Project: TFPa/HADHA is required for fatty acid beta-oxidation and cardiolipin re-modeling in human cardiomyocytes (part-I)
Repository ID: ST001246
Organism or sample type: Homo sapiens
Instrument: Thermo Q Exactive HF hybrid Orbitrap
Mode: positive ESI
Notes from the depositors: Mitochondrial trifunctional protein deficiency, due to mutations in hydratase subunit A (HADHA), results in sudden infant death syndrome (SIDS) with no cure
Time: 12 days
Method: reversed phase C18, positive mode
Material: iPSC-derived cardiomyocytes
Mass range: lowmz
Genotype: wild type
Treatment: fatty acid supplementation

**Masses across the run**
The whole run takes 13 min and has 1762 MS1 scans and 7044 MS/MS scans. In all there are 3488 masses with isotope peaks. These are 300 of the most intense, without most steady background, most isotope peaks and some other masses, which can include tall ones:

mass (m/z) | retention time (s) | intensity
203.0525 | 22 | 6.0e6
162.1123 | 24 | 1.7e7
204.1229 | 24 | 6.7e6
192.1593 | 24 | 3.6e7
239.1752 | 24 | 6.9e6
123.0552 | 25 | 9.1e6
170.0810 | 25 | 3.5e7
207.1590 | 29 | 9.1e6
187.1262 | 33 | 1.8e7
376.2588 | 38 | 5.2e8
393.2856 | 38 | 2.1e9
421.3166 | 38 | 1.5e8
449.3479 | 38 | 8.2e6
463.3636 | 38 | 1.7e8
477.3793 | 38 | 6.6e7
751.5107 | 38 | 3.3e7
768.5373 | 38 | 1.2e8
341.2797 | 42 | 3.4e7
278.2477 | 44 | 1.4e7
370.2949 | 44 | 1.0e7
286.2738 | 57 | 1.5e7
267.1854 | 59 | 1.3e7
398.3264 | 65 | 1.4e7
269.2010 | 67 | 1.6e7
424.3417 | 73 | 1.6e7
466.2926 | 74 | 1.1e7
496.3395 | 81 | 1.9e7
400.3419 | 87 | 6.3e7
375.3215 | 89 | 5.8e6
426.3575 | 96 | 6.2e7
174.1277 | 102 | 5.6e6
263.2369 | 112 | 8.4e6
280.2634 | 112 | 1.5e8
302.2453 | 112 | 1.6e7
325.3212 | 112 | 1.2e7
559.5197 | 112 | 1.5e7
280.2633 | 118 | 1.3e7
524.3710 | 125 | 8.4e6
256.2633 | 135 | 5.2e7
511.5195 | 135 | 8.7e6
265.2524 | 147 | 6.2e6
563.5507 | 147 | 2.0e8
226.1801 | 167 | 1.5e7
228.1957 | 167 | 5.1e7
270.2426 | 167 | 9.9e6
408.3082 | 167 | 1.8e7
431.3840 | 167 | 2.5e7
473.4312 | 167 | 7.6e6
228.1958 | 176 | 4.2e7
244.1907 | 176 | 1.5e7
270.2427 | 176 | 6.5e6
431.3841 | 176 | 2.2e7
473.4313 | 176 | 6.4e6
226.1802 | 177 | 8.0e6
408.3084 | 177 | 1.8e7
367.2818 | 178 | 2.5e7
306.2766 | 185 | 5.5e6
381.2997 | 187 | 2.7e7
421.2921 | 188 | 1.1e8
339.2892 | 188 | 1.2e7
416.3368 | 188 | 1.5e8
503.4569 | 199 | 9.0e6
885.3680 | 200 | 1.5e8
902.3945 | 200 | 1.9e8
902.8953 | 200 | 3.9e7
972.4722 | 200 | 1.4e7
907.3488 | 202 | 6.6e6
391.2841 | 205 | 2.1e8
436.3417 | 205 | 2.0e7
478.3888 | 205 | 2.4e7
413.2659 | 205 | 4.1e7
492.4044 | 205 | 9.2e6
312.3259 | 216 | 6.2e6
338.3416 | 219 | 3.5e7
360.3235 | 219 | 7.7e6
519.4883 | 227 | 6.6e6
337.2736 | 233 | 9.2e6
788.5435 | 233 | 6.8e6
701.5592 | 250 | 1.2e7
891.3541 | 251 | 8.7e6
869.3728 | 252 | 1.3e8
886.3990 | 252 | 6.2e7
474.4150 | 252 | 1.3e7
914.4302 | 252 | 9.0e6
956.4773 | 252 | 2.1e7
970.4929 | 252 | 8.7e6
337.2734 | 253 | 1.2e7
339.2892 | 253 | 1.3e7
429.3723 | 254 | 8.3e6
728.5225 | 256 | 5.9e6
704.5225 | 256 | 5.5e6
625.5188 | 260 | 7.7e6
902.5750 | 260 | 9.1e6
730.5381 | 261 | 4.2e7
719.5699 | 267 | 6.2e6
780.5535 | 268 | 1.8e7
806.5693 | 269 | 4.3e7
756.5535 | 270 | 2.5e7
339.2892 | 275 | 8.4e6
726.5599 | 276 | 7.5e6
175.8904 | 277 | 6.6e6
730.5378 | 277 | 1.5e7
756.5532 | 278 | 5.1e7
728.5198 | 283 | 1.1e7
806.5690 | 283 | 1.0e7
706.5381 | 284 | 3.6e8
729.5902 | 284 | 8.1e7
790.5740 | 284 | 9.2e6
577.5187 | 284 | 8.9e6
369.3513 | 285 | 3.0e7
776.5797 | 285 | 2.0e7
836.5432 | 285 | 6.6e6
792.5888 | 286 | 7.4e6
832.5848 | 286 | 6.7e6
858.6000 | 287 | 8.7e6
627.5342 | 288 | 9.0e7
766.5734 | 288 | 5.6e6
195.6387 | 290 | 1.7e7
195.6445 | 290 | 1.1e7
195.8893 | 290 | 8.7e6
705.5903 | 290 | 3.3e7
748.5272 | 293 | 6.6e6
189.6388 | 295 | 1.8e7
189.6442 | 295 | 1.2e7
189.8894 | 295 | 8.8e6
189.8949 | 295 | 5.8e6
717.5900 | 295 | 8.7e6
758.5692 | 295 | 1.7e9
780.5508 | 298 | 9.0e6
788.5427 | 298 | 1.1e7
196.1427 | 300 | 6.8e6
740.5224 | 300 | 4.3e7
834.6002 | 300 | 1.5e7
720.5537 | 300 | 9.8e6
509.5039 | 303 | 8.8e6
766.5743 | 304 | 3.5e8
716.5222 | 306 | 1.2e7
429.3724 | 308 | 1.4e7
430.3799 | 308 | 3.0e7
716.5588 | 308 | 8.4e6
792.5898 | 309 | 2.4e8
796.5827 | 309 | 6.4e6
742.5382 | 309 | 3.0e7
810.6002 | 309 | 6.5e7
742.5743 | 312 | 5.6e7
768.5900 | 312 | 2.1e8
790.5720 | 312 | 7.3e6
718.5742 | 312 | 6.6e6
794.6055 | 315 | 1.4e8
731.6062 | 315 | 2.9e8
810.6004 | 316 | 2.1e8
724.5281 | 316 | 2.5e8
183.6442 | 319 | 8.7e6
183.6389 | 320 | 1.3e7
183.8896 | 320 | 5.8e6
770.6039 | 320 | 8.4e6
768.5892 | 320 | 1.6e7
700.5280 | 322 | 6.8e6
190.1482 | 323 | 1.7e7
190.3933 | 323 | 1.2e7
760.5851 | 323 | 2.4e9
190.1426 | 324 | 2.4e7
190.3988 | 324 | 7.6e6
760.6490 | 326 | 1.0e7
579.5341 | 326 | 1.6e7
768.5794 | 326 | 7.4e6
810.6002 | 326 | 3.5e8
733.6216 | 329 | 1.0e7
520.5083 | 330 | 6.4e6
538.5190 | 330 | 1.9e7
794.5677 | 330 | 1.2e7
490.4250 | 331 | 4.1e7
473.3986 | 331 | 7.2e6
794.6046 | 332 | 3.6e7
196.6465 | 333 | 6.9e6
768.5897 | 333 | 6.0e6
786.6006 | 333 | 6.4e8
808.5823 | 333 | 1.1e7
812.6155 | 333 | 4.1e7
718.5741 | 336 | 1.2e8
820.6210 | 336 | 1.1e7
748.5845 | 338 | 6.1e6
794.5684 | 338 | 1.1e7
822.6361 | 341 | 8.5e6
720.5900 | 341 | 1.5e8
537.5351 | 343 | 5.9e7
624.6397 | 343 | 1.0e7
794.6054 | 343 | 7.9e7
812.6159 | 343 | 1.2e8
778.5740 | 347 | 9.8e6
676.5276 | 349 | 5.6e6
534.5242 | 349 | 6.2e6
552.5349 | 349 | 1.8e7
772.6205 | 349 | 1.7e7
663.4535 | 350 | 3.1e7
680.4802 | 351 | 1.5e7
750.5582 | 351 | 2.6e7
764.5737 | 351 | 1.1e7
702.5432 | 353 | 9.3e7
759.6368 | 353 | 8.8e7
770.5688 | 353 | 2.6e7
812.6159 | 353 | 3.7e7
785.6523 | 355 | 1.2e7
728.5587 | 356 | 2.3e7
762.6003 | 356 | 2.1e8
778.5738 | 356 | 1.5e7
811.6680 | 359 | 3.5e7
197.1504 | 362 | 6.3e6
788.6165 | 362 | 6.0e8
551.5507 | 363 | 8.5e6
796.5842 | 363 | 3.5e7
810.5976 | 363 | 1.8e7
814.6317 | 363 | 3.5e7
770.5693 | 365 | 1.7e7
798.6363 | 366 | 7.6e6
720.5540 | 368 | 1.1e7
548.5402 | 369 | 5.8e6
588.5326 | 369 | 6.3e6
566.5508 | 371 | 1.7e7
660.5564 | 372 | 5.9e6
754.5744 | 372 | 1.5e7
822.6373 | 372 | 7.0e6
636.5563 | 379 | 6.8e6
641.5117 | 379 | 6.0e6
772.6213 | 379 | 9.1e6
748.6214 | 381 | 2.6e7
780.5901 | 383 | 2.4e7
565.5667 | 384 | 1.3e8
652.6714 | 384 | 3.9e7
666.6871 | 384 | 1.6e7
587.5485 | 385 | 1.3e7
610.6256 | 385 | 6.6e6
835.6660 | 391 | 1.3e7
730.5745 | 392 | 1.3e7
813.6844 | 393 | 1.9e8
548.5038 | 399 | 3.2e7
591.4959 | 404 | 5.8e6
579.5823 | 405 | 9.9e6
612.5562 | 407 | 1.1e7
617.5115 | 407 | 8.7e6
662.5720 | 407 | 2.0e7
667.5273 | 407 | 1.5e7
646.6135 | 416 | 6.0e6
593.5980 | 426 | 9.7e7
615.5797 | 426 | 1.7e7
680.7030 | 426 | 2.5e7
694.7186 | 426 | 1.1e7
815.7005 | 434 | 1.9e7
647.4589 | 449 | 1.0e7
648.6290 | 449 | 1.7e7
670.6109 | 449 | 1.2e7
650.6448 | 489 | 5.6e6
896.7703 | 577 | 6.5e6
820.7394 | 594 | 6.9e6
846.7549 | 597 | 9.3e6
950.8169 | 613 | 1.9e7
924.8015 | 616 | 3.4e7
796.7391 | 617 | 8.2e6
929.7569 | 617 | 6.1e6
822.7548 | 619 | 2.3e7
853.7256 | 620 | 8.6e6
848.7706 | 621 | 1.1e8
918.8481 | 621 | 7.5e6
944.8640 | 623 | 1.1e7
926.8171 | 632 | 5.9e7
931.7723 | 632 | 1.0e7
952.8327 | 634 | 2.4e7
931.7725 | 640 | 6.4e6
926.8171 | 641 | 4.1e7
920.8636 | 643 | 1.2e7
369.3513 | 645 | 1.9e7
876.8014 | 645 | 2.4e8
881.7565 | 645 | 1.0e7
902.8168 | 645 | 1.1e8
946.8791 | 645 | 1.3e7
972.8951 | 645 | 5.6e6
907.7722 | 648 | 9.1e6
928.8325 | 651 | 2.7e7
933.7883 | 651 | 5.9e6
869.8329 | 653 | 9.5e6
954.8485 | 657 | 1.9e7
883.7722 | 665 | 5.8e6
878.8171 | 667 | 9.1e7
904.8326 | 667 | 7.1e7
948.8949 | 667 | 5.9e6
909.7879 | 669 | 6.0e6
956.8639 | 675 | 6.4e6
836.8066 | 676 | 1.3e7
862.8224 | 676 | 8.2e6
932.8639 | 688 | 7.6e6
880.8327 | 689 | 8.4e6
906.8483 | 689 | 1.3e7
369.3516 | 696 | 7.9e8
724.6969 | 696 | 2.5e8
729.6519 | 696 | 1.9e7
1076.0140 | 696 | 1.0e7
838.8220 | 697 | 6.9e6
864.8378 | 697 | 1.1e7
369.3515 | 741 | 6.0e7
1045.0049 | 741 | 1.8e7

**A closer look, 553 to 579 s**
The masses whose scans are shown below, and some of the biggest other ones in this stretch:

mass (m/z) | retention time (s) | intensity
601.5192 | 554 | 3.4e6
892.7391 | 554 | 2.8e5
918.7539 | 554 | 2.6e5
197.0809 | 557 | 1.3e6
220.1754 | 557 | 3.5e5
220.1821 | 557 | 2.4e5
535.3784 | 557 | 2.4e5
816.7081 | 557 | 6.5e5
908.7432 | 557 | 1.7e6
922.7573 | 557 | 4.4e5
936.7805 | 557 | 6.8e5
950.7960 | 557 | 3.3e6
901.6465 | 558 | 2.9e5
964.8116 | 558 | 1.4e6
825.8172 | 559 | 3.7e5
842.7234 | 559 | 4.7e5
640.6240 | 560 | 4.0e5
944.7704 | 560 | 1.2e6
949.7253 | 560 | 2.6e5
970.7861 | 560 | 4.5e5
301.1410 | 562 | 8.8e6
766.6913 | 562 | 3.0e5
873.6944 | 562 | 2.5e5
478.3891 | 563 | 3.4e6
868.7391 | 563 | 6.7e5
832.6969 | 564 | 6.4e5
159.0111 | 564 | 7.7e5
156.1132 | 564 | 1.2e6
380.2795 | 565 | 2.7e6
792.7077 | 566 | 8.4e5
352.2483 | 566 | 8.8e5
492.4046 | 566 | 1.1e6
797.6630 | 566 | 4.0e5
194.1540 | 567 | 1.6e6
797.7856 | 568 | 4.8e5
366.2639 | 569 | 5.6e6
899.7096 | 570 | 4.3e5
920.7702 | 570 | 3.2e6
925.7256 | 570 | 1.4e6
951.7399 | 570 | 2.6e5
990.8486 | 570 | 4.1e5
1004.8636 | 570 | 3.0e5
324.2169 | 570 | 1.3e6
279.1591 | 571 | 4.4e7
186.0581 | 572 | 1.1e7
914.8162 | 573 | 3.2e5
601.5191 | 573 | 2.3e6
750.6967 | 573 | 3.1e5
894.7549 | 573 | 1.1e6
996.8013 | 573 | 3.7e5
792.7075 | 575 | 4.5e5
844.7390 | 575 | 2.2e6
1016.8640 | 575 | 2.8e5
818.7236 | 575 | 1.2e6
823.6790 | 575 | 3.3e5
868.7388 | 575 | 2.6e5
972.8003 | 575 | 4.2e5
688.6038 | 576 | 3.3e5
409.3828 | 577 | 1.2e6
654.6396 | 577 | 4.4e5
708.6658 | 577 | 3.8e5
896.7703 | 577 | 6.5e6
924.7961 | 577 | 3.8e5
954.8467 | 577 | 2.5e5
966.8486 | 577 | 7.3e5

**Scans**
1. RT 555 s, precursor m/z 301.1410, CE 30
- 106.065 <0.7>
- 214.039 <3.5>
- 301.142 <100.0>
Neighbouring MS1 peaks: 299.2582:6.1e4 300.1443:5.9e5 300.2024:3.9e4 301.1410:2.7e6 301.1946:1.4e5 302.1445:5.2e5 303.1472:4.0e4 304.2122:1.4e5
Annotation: Composition C16H22NaO4+; not identified further. This ion alone may not settle the call.

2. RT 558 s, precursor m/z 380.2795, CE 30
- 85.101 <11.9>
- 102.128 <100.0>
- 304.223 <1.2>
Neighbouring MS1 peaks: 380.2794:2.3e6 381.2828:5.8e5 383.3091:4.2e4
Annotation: Tentative composition C22H38NO4+. (p = 0.88).
Assigned peaks: 85.101 C6H13+ | 102.128 C6H16N+

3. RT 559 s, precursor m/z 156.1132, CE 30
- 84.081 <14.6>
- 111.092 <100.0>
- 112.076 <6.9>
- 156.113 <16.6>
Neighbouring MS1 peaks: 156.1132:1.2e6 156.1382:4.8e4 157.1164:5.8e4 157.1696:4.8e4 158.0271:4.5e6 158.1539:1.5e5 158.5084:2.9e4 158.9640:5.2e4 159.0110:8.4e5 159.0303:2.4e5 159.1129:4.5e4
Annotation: Ion C7H14N3O+, likely [M+H]+ of C7H13N3O; structure open. (p = 0.71). Class: Carboxylic acids and derivatives.
Assigned peaks: 84.081 C5H10N+ loss of C2H4N2O | 111.092 C6H11N2+ loss of CH3NO | 112.076 C6H10NO+ loss of CH4N2 | 156.113 C7H14N3O+ precursor

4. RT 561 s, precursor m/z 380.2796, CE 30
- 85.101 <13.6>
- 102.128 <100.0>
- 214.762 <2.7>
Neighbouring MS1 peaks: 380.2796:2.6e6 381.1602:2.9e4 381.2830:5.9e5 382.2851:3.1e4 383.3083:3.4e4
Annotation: Tentative composition C22H38NO4+. (p = 0.88).
Assigned peaks: 85.101 C6H13+ | 102.128 C6H16N+

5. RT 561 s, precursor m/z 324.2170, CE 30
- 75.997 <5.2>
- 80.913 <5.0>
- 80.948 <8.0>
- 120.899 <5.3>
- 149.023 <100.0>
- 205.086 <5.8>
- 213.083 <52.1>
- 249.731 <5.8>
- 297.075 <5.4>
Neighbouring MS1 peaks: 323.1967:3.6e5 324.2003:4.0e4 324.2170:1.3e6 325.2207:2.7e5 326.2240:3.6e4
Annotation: Tentative composition C18H30NO4+. This scan alone may not settle the call. (p = 0.88).
Assigned peaks: 149.023 C8H5O3+

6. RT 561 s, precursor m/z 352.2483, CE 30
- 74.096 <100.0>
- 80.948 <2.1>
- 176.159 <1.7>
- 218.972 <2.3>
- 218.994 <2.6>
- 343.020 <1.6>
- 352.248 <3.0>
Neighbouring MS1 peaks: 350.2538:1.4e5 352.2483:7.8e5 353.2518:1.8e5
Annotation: Tentative composition C20H34NO4+. This scan alone may not settle the call. (p = 0.90).
Assigned peaks: 74.096 C4H12N+ | 352.248 C20H34NO4+ precursor

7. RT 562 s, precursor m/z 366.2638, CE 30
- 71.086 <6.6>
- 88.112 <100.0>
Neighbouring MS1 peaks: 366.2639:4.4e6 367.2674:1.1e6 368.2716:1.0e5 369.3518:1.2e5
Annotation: Tentative composition C21H36NO4+. (p = 0.74).
Assigned peaks: 71.086 C5H11+ | 88.112 C5H14N+

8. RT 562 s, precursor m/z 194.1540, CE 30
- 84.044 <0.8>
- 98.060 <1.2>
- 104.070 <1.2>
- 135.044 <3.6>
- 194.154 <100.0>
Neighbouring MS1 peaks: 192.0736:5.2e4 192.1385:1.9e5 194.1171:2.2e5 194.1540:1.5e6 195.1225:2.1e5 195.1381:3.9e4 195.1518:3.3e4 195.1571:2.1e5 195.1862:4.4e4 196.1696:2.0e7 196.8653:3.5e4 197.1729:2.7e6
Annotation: Tentative composition C12H20NO+. The call may need more than this one scan.

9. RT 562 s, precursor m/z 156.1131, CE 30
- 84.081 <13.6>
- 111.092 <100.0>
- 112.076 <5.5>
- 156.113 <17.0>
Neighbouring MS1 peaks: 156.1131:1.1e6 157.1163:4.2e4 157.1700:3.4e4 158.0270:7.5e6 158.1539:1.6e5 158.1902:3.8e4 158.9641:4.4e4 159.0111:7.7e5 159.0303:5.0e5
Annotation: Ion C7H14N3O+, likely [M+H]+ of C7H13N3O; structure open. (p = 0.71). Class: Carboxylic acids and derivatives.
Assigned peaks: 84.081 C5H10N+ loss of C2H4N2O | 111.092 C6H11N2+ loss of CH3NO | 112.076 C6H10NO+ loss of CH4N2 | 156.113 C7H14N3O+ precursor

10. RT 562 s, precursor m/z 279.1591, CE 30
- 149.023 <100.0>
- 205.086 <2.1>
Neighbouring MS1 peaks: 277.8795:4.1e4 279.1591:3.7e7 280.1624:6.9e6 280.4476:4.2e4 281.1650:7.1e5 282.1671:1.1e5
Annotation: [M+H]+ of C16H22O4; a weak lead is Dibutyl phthalate, CCCCOC(=O)c1ccccc1C(=O)OCCCC or something close to it. (p = 0.59). Class: Benzene and substituted derivatives.
Structure candidates for C16H22O4 [M+H]+, most likely first: Dibutyl phthalate, CCCCOC(=O)c1ccccc1C(=O)OCCCC: 44% | Diisobutyl phthalate, CC(C)COC(=O)c1ccccc1C(=O)OCC(C)C: 6% | Octyl hydrogen phthalate, CCCCCCCCOC(=O)c1ccccc1C(=O)O: 5% | none of these: 45%
Assigned peaks: 149.023 C8H5O3+

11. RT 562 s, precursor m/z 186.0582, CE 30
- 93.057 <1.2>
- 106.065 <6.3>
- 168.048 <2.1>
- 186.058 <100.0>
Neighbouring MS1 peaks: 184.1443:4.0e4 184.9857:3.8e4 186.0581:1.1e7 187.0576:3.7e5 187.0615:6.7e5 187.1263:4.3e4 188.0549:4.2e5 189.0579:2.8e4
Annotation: Tentative composition C8H12NO2S+. The call may need more than this one scan. (p = 0.80).
Assigned peaks: 93.057 C6H7N+• | 106.065 C7H8N+ loss of CH4O2S | 168.048 C8H10NOS+ loss of H2O | 186.058 C8H12NO2S+ precursor

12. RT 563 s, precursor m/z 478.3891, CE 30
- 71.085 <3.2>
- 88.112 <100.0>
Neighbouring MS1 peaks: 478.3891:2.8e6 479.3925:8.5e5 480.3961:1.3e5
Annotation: Tentative composition C29H52NO4+. (p = 0.81).
Assigned peaks: 88.112 C5H14N+

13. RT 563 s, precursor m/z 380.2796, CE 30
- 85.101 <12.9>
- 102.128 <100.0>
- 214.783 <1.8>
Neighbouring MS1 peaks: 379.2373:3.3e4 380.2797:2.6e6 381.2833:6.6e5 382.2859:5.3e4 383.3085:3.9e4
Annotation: Tentative composition C22H38NO4+. (p = 0.88).
Assigned peaks: 85.101 C6H13+ | 102.128 C6H16N+

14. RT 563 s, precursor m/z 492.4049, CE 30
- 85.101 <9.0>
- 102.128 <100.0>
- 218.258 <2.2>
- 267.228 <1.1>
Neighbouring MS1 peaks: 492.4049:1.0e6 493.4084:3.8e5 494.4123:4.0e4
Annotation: Tentative composition C30H54NO4+. This scan alone may not settle the call. (p = 0.80).
Assigned peaks: 85.101 C6H13+

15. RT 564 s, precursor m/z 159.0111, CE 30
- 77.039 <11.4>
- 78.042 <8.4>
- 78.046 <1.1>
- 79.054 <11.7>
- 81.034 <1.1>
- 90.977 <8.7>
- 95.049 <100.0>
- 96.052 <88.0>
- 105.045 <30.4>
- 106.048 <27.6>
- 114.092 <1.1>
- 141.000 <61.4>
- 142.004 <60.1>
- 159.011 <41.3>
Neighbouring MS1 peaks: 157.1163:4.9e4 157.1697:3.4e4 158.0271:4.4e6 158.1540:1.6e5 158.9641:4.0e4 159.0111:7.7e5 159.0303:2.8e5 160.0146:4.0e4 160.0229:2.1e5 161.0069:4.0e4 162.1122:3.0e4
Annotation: [M+H]+ of C6H6O3S: Benzenesulfonic acid, O=S(=O)(O)c1ccccc1.

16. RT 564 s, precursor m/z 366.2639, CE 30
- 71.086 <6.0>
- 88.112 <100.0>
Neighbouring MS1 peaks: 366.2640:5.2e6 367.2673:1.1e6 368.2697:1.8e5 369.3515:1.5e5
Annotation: Tentative composition C21H36NO4+. (p = 0.74).
Assigned peaks: 71.086 C5H11+ | 88.112 C5H14N+

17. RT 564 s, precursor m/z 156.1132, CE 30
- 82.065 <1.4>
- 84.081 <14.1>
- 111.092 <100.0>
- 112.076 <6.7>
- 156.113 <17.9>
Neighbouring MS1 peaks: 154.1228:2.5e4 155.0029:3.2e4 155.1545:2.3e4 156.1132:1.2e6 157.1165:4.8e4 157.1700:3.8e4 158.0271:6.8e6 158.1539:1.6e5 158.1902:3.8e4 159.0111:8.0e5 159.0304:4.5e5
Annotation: Ion C7H14N3O+, likely [M+H]+ of C7H13N3O; structure open. (p = 0.71). Class: Carboxylic acids and derivatives.
Assigned peaks: 84.081 C5H10N+ loss of C2H4N2O | 111.092 C6H11N2+ loss of CH3NO | 112.076 C6H10NO+ loss of CH4N2 | 156.113 C7H14N3O+ precursor

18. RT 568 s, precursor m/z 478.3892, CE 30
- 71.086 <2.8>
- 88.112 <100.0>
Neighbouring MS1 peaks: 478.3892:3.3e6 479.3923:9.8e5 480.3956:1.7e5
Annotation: Tentative composition C29H52NO4+. (p = 0.81).
Assigned peaks: 88.112 C5H14N+

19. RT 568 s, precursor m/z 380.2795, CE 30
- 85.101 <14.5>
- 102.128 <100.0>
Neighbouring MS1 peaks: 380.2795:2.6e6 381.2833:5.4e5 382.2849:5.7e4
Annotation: Tentative composition C22H38NO4+. (p = 0.82).
Assigned peaks: 85.101 C6H13+ | 102.128 C6H16N+

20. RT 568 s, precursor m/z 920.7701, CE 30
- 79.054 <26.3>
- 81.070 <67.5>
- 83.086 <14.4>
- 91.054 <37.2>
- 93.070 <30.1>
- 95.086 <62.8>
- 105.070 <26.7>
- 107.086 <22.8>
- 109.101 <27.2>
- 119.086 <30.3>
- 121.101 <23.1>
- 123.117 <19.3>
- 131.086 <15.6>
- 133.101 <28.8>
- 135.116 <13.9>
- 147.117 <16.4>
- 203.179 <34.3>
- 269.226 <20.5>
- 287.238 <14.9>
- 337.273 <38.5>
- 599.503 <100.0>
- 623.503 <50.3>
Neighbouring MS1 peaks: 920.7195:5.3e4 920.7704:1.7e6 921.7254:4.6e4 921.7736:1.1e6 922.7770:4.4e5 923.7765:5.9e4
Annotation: Lipid: TG 56:8 (C59H98O6, [M+NH4]+).
Assigned peaks: 79.054 C6H7+ | 81.070 C6H9+ | 83.086 C6H11+ | 91.054 C7H7+ | 93.070 C7H9+ | 95.086 C7H11+ | 105.070 C8H9+ | 107.086 C8H11+ | 109.101 C8H13+ | 119.086 C9H11+ | 121.101 C9H13+ | 123.117 C9H15+ | 131.086 C10H11+ | 133.101 C10H13+ | 135.116 C10H15+ | 147.117 C11H15+ | 203.179 C15H23+ | 269.226 C20H29+ | 287.238 C20H31O+ | 337.273 C21H37O3+ | 599.503 C39H67O4+ | 623.503 C41H67O4+

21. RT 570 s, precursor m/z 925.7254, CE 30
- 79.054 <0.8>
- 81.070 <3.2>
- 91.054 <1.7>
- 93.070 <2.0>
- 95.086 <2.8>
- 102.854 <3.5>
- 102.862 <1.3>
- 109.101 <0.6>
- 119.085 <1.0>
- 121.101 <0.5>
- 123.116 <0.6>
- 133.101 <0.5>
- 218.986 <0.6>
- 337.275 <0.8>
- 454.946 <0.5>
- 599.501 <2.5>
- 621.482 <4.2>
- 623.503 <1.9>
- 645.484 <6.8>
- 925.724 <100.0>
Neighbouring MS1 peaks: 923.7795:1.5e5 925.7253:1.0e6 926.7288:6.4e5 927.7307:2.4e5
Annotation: Comes out with scan 20, and together they fit one molecule, C59H98O6, as [M+NH4]+ there and [M+Na]+ here. So this ion is probably C59H98NaO6+.
Assigned peaks: 79.054 C6H7+ | 81.070 C6H9+ | 91.054 C7H7+ | 93.070 C7H9+ | 95.086 C7H11+ | 109.101 C8H13+ | 119.085 C9H11+ | 121.101 C9H13+ | 123.116 C9H15+ | 133.101 C10H13+ | 599.501 C37H68NaO4+ | 623.503 C41H67O4+ | 645.484 C41H66NaO4+ | 925.724 C59H98NaO6+ precursor

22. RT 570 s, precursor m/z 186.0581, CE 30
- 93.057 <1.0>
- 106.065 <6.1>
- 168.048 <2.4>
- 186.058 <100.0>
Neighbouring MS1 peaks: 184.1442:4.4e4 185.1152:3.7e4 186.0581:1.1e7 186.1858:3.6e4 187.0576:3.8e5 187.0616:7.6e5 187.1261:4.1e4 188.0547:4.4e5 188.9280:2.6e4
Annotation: Tentative composition C8H12NO2S+. The call may need more than this one scan. (p = 0.83).
Assigned peaks: 93.057 C6H7N+• | 106.065 C7H8N+ loss of CH4O2S | 168.048 C8H10NOS+ loss of H2O | 186.058 C8H12NO2S+ precursor

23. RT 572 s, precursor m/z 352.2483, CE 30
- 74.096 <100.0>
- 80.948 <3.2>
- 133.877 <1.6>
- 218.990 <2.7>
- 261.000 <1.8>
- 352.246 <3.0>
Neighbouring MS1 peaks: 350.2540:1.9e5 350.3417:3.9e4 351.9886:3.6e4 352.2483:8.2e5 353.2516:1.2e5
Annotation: Tentative composition C20H34NO4+. (p = 0.51).
Assigned peaks: 74.096 C4H12N+ | 352.246 C20H34NO4+ precursor

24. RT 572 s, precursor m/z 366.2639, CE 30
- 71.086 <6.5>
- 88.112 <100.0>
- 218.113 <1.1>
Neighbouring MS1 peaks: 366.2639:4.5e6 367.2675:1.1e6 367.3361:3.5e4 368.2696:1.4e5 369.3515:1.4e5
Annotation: Tentative composition C21H36NO4+. (p = 0.64).
Assigned peaks: 71.086 C5H11+ | 88.112 C5H14N+

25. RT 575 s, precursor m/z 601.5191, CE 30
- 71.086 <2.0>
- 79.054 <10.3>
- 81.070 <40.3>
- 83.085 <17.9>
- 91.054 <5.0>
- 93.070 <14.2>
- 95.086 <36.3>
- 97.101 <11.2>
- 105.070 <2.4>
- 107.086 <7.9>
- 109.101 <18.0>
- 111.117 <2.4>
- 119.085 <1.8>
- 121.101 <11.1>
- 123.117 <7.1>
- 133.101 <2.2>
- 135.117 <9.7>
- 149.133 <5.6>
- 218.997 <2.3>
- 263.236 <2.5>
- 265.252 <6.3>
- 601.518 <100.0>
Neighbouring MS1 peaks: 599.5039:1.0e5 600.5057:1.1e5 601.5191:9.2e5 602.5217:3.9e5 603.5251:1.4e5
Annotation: Composition C39H69O4+; not identified further. (p = 1.00). Class: Glycerolipids.
Assigned peaks: 71.086 C5H11+ | 79.054 C6H7+ | 81.070 C6H9+ | 83.085 C6H11+ | 91.054 C7H7+ | 93.070 C7H9+ | 95.086 C7H11+ | 97.101 C7H13+ | 105.070 C8H9+ | 107.086 C8H11+ | 109.101 C8H13+ | 111.117 C8H15+ | 119.085 C9H11+ | 121.101 C9H13+ | 123.117 C9H15+ | 133.101 C10H13+ | 135.117 C10H15+ | 149.133 C11H17+ | 263.236 C18H31O+ | 265.252 C18H33O+ | 601.518 C39H69O4+ precursor

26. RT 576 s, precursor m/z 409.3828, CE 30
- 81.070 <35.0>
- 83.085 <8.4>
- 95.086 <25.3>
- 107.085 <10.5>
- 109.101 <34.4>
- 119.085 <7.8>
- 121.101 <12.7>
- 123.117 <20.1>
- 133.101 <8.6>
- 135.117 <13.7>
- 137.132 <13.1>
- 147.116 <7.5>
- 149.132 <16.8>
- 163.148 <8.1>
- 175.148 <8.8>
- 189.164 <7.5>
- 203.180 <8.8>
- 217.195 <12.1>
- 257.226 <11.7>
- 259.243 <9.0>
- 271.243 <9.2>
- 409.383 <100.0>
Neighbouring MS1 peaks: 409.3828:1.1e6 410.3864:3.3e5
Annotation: Composition C30H49+; not identified further. This scan alone may not settle the call. (p = 0.98).
Assigned peaks: 81.070 C6H9+ | 83.085 C6H11+ | 95.086 C7H11+ | 107.085 C8H11+ | 109.101 C8H13+ | 119.085 C9H11+ | 121.101 C9H13+ | 123.117 C9H15+ | 133.101 C10H13+ | 135.117 C10H15+ | 137.132 C10H17+ | 147.116 C11H15+ | 149.132 C11H17+ | 163.148 C12H19+ | 175.148 C13H19+ | 189.164 C14H21+ | 203.180 C15H23+ | 217.195 C16H25+ | 257.226 C19H29+ | 259.243 C19H31+ | 271.243 C20H31+ | 409.383 C30H49+ precursor

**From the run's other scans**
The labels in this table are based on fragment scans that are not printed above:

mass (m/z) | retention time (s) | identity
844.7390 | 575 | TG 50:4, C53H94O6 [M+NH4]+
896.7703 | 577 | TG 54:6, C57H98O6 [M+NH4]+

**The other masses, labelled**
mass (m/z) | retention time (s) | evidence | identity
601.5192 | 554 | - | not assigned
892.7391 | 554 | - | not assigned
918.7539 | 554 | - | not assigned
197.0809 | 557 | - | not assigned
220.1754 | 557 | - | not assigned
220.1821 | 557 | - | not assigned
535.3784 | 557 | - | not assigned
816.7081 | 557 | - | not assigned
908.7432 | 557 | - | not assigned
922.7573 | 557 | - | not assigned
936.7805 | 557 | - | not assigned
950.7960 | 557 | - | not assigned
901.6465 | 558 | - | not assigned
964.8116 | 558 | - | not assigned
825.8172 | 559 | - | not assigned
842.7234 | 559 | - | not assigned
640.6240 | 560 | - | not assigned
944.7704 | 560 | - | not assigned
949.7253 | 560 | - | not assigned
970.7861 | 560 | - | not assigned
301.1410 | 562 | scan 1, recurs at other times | probably C16H22NaO4+ (perhaps background, or a peak's tail)
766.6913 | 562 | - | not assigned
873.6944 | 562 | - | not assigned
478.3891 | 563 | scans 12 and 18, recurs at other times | tentatively C29H52NO4+ (perhaps background, or a peak's tail)
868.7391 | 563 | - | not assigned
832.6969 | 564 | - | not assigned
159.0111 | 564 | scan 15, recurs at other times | likely Benzenesulfonic acid, C6H6O3S [M+H]+, usually a lab contaminant (perhaps background, or a peak's tail)
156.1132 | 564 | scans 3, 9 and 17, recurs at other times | probably C7H13N3O [M+H]+ (perhaps background, or a peak's tail)
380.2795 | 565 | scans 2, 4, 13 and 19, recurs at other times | tentatively C22H38NO4+ (perhaps background, or a peak's tail)
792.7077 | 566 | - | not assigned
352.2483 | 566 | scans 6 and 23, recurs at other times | tentatively C20H34NO4+ (perhaps background, or a peak's tail)
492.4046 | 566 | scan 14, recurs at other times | tentatively C30H54NO4+ (perhaps background, or a peak's tail)
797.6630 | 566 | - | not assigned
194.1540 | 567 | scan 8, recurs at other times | tentatively C12H20NO+ (perhaps background, or a peak's tail)
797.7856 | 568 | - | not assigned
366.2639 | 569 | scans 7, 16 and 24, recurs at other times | tentatively C21H36NO4+ (perhaps background, or a peak's tail)
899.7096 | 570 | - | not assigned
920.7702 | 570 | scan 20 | TG 56:8, C59H98O6 [M+NH4]+
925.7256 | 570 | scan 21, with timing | probably [M+Na]+ of the molecule that gives 920.7702 (TG 56:8)
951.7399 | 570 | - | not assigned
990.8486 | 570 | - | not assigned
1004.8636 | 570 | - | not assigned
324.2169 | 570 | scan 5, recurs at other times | tentatively C18H30NO4+ (perhaps background, or a peak's tail)
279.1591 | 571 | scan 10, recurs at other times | tentatively Dibutyl phthalate or an isomer, C16H22O4 [M+H]+, usually a lab contaminant (perhaps background, or a peak's tail)
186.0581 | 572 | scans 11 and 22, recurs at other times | tentatively C8H12NO2S+ (perhaps background, or a peak's tail)
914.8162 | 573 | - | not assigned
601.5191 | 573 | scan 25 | C39H69O4+
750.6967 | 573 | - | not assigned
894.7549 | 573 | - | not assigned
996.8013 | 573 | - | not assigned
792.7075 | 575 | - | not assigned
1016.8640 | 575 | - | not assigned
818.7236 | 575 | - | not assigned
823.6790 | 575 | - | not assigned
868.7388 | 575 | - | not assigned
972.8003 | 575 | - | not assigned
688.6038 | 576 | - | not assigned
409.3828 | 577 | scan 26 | probably C30H49+
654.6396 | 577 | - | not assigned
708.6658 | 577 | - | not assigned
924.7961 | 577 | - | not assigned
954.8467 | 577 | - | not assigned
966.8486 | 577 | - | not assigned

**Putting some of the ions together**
- At 570 s, 2 masses probably come from one molecule, TG 56:8 (C59H98O6): 920.7702 [M+NH4]+ and 925.7256 [M+Na]+.